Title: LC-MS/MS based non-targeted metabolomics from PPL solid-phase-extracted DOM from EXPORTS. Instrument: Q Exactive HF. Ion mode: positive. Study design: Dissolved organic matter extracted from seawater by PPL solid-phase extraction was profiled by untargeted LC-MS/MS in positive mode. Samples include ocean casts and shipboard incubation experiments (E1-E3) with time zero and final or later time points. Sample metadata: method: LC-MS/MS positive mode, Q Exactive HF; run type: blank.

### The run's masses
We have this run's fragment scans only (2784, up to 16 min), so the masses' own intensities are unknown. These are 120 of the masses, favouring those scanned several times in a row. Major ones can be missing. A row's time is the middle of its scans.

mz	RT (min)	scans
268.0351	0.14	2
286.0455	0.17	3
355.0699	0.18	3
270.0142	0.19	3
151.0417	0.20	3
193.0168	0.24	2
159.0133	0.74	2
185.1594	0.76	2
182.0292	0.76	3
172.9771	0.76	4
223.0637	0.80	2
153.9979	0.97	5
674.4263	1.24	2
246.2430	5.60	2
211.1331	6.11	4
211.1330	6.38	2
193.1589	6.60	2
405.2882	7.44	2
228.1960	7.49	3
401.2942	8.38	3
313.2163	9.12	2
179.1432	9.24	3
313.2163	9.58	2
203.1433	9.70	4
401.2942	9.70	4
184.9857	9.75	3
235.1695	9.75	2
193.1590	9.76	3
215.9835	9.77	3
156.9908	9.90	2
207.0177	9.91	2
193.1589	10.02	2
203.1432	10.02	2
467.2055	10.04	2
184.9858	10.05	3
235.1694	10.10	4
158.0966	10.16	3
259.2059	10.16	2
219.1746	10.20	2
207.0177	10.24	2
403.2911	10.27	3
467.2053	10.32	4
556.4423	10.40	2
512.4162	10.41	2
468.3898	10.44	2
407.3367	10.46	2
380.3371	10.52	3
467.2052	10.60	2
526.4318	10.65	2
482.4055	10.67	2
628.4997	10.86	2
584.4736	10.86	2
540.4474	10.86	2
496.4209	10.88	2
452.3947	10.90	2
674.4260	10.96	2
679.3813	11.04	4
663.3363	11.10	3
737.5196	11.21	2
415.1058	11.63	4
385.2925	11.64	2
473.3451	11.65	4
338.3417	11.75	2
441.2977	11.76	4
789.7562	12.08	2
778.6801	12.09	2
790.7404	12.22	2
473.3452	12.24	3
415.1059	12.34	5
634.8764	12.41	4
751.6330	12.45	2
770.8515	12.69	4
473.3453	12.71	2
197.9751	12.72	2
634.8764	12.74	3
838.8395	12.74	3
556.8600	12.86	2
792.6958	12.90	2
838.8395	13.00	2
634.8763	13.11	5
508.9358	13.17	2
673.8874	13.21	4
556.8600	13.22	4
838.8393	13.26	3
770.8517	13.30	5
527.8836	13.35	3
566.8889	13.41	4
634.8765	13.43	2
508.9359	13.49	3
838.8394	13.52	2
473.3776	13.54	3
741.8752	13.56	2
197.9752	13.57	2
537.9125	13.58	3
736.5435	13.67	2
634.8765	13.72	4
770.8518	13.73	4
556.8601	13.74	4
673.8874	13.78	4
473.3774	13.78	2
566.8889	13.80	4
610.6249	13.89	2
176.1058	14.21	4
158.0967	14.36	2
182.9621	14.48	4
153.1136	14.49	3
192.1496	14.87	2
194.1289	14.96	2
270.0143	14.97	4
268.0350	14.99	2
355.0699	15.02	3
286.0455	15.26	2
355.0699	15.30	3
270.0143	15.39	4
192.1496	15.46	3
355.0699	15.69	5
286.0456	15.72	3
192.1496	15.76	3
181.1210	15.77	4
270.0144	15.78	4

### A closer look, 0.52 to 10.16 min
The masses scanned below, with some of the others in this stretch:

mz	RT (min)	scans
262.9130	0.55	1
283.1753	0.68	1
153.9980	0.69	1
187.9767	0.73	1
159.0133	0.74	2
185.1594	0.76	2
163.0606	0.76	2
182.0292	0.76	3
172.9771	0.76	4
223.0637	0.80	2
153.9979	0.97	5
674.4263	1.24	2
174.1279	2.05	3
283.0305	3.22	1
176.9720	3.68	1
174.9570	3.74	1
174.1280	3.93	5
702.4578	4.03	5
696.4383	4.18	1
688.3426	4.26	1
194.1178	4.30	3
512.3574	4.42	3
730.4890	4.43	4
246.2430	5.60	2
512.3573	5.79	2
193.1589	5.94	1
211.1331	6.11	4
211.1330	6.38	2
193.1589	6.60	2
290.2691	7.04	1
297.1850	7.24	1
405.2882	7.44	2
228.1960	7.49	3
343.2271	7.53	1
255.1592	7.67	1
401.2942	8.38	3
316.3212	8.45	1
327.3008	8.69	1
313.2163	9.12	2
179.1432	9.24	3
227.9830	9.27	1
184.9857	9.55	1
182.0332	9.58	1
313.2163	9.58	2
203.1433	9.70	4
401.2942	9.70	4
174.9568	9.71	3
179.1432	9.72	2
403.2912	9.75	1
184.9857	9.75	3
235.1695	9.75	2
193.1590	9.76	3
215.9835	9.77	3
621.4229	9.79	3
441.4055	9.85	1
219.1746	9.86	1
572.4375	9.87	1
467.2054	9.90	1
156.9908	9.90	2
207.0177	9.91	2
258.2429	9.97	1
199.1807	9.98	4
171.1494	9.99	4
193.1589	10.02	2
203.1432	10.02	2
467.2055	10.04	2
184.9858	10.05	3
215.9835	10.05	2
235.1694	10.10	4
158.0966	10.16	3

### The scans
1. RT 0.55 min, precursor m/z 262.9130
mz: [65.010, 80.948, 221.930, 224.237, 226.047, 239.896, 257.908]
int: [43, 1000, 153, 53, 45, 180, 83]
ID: Likely inorganic or metal-containing ion. (p = 0.80)

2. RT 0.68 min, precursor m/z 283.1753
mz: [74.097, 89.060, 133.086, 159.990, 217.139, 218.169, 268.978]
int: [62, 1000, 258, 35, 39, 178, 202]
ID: Tentatively Hexaethylene glycol, OCCOCCOCCOCCOCCOCCO (C12H26O7, [M+H]+). (p = 0.64).
Peak assignments:
  89.060: C4H9O2+ loss of C8H18O5
  133.086: C6H13O3+ loss of C6H14O4
Ranked candidates for C12H26O7 [M+H]+:
  64% Hexaethylene glycol, OCCOCCOCCOCCOCCOCCO
  36% not listed

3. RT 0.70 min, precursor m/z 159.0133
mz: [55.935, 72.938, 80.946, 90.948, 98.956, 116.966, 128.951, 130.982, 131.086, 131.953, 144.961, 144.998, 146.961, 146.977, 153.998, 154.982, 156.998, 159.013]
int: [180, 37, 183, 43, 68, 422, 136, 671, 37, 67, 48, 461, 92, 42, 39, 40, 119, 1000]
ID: Likely inorganic or metal-containing ion. (p = 0.80)

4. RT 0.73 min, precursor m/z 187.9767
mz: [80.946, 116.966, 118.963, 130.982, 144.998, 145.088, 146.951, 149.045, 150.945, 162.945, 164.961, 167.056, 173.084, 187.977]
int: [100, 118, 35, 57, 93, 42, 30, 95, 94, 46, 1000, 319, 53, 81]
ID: Likely inorganic or metal-containing ion. (p = 0.80)

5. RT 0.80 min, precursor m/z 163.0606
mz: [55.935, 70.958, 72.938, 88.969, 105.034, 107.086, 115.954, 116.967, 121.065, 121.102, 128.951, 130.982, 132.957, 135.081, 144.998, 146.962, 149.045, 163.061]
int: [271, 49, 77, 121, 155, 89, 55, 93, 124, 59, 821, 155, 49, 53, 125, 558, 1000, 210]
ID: Likely siloxane background ion. This scan alone may not settle the call. (p = 0.93)

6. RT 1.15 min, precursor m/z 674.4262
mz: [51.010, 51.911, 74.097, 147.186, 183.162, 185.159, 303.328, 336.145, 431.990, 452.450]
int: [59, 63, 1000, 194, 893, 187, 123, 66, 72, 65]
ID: Candidate ion formulas, none certain: C38H60NO9+, score 0.44.

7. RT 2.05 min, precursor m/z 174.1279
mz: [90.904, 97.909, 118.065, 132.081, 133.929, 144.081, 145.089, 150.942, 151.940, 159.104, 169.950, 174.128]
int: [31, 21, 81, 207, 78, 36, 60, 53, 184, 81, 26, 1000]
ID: [M+H]+ of C12H15N, probably 2,2,4-Trimethyl-1,2-dihydroquinoline, CC1=CC(C)(C)Nc2ccccc21. (p = 0.82). Likely class: Quinolines and derivatives.
Peak assignments:
  118.065: C8H8N+ loss of C4H8
  132.081: C9H10N+ loss of C3H6
  144.081: C10H10N+ loss of C2H6
  145.089: C10H11N+•
  159.104: C11H13N+•
  174.128: precursor
Ranked candidates for C12H15N [M+H]+:
  82% 2,2,4-Trimethyl-1,2-dihydroquinoline, CC1=CC(C)(C)Nc2ccccc21
  18% not listed

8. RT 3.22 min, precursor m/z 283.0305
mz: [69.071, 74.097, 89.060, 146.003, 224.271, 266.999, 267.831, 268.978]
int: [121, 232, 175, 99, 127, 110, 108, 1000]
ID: No confident match or formula.

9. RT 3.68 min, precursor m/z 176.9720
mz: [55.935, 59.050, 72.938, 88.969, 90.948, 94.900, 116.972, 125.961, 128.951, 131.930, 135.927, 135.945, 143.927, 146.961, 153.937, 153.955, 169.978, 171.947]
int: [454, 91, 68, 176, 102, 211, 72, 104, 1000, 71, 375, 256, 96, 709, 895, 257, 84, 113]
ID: Likely inorganic or metal-containing ion. (p = 0.80)

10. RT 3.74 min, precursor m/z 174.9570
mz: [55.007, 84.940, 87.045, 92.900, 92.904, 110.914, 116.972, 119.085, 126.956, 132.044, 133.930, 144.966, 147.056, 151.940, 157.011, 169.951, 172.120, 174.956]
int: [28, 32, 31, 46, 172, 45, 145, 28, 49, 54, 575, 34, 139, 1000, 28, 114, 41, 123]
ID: Likely inorganic or metal-containing ion. (p = 0.80)

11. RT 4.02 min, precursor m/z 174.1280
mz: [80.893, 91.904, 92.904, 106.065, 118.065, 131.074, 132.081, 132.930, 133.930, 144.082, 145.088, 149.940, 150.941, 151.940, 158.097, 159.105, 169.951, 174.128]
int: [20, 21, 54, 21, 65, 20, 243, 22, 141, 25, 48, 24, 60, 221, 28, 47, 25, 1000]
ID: [M+H]+ of C12H15N, probably 2,2,4-Trimethyl-1,2-dihydroquinoline, CC1=CC(C)(C)Nc2ccccc21.

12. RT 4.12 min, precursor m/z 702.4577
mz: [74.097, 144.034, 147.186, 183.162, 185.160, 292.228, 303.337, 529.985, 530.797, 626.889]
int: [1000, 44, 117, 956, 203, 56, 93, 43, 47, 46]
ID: Candidate ion formulas, none certain: C40H64NO9+, score 0.40.

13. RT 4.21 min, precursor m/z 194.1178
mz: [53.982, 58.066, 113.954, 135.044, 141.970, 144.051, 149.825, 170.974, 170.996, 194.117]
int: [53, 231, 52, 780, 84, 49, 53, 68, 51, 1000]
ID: Candidate ion formulas, none certain: C11H16NO2+, score 0.13. Losses from the precursor: C3H9N to 135.044.

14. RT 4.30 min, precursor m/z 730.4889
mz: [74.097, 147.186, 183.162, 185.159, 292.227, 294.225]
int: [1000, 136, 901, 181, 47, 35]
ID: Candidate ion formulas, none certain: C42H68NO9+, score 0.59. The first would be C42H67NO9 as [M+H]+. If C42H68NO9+: fragments: 292.227 C18H30NO2+, 74.097 C4H12N+.

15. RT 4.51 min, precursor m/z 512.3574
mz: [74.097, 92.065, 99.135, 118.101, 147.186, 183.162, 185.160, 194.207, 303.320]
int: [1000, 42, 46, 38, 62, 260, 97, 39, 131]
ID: Candidate ion formulas, none certain: C28H50NO7+, score 0.15.

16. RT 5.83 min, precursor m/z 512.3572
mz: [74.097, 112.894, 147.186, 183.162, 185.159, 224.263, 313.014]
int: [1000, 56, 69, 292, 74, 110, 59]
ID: Candidate ion formulas, none certain: C28H50NO7+, score 0.13.

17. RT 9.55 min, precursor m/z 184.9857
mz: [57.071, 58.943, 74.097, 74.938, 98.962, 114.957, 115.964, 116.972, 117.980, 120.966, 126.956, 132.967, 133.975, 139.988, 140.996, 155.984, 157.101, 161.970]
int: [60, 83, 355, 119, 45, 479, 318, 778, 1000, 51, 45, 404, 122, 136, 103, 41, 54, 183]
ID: Likely inorganic or metal-containing ion. (p = 0.80)

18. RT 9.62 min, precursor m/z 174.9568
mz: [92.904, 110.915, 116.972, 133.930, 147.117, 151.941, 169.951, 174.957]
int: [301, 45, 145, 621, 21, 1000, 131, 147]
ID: Likely inorganic or metal-containing ion. (p = 0.80)

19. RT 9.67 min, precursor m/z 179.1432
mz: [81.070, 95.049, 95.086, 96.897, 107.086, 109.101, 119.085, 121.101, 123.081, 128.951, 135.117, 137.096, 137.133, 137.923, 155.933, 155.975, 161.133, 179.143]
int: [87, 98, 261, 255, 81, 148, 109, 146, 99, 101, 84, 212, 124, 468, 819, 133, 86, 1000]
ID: C12H19O+; most likely C12H18O as [M+H]+. No structure assigned.

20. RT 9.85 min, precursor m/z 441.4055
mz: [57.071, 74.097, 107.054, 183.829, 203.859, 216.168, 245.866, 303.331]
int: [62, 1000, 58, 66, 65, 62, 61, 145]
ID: Candidate ion formulas, none certain: C26H53N2O3+, score 0.34.

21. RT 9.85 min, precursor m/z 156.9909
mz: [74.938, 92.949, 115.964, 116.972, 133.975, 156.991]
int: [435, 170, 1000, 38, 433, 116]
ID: Likely inorganic or metal-containing ion. (p = 0.80)

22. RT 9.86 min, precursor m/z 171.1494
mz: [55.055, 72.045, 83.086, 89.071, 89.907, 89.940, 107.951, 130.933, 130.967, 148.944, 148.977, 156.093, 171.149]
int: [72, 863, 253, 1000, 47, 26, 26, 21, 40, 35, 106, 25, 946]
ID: C9H19N2O+; most likely C9H18N2O as [M+H]+. No structure assigned. (p = 0.90).
Peak assignments:
  55.055: C4H7+ loss of C5H12N2O
  72.045: C3H6NO+ loss of C6H13N
  83.086: C6H11+ loss of C3H8N2O
  89.071: C3H9N2O+ loss of C6H10
  171.149: precursor
Ranked candidates for C9H18N2O [M+H]+:
  14% 3-Cyclohexyl-1,1-dimethylurea, CN(C)C(=O)NC1CCCCC1
  86% not listed

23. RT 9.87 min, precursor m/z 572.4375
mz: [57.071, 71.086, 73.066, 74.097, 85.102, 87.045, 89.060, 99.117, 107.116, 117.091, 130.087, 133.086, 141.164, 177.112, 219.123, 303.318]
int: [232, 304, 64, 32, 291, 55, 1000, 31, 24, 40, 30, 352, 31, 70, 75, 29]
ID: Tentatively CCCCCCCCCCOCCOCCOCCOCCOCCOCCOCCOCCOCCO or a related isomer (C28H58O10, [M+NH4]+). (p = 0.53). Likely class: Organooxygen compounds.
Peak assignments:
  57.071: C4H9+
  71.086: C5H11+
  73.066: C4H9O+
  85.102: C6H13+
  87.045: C4H7O2+
  89.060: C4H9O2+
  133.086: C6H13O3+
  177.112: C8H17O4+
  219.123: C10H19O5+

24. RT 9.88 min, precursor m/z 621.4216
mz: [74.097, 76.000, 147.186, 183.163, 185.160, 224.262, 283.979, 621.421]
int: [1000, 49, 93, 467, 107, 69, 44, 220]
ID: Best ion formula, uncertain: C32H61O11+. Another ion of the same compound would help confirm this. Much of the strong signal is not assigned to this ion.

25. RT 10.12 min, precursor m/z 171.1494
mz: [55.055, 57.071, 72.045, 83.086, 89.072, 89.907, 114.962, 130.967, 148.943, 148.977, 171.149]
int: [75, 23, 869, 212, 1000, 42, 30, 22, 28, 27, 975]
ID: C9H19N2O+; most likely C9H18N2O as [M+H]+. No structure assigned. (p = 0.90).
Peak assignments:
  55.055: C4H7+ loss of C5H12N2O
  72.045: C3H6NO+ loss of C6H13N
  83.086: C6H11+ loss of C3H8N2O
  89.072: C3H9N2O+ loss of C6H10
  171.149: precursor
Ranked candidates for C9H18N2O [M+H]+:
  14% 3-Cyclohexyl-1,1-dimethylurea, CN(C)C(=O)NC1CCCCC1
  86% not listed

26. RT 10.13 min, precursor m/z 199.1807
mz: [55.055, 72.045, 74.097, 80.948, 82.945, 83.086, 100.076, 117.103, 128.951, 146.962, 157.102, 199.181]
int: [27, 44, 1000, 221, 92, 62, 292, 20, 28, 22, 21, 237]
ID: C11H23N2O+; most likely C11H22N2O as [M+H]+. No structure assigned. (p = 0.95). Likely class: Organic carbonic acids and derivatives.
Peak assignments:
  72.045: C3H6NO+ loss of C8H17N
  74.097: C4H12N+ loss of C7H11NO
  83.086: C6H11+ loss of C5H12N2O
  100.076: C5H10NO+ loss of C6H13N
  199.181: precursor
Ranked candidates for C11H22N2O [M+H]+:
  19% 3-cyclohexyl-1,1-diethylurea, CCN(CC)C(=O)NC1CCCCC1
  81% not listed

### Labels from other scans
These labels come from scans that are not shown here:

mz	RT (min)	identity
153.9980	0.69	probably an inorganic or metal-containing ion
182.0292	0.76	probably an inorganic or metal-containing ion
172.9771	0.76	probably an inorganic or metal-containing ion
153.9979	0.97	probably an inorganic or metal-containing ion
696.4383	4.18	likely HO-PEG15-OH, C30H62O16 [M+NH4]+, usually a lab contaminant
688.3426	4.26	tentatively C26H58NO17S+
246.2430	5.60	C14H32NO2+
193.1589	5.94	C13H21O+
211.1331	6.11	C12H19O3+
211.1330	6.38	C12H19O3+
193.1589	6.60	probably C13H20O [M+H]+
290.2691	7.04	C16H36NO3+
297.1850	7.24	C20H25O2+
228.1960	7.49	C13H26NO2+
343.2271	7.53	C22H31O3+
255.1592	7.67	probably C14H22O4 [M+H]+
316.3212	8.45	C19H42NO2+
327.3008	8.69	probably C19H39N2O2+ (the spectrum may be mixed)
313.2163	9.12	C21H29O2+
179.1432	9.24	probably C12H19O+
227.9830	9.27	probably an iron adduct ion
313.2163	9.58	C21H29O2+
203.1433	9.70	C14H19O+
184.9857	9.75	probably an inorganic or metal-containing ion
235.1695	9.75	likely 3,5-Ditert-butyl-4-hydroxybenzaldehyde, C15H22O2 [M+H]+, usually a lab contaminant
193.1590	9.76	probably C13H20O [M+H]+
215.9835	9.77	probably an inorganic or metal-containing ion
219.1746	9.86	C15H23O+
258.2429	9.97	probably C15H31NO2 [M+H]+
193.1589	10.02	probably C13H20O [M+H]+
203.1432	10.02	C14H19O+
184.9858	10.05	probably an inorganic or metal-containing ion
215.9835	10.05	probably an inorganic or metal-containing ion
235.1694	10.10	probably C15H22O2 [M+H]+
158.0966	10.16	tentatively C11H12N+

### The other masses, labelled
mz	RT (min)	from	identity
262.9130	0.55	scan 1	probably an inorganic or metal-containing ion
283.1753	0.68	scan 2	tentatively Hexaethylene glycol, C12H26O7 [M+H]+, usually a lab contaminant
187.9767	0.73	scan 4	probably an inorganic or metal-containing ion
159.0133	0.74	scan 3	probably an inorganic or metal-containing ion
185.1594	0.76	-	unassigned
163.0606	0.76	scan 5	probably a siloxane background ion
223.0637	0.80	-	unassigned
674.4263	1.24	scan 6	unassigned
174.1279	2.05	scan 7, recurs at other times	likely 2,2,4-Trimethyl-1,2-dihydroquinoline, C12H15N [M+H]+, usually a lab contaminant (perhaps background, or a peak's tail)
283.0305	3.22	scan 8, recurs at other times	unassigned (perhaps background, or a peak's tail)
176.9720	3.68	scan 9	probably an inorganic or metal-containing ion
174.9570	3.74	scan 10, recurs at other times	probably an inorganic or metal-containing ion (perhaps background, or a peak's tail)
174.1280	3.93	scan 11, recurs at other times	likely 2,2,4-Trimethyl-1,2-dihydroquinoline, C12H15N [M+H]+, usually a lab contaminant (perhaps background, or a peak's tail)
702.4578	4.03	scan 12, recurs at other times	unassigned (perhaps background, or a peak's tail)
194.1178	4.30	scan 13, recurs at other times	unassigned (perhaps background, or a peak's tail)
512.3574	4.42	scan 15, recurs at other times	unassigned (perhaps background, or a peak's tail)
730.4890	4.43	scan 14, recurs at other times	unassigned (perhaps background, or a peak's tail)
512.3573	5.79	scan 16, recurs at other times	unassigned (perhaps background, or a peak's tail)
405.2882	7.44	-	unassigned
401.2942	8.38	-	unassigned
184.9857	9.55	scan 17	probably an inorganic or metal-containing ion
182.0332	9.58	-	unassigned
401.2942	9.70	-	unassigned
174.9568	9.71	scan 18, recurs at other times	probably an inorganic or metal-containing ion (perhaps background, or a peak's tail)
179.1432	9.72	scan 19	probably C12H18O [M+H]+
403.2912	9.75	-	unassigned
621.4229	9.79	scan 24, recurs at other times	tentatively C32H61O11+ (the spectrum may be mixed) (perhaps background, or a peak's tail)
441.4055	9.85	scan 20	unassigned
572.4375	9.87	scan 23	tentatively CCCCCCCCCCOCCOCCOCCOCCOCCOCCOCCOCCOCCO or an isomer, C28H58O10 [M+NH4]+, usually a lab contaminant
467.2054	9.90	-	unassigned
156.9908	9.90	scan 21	probably an inorganic or metal-containing ion
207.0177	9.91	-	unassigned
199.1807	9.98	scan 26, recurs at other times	probably C11H22N2O [M+H]+ (perhaps background, or a peak's tail)
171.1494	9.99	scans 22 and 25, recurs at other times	probably C9H18N2O [M+H]+ (perhaps background, or a peak's tail)
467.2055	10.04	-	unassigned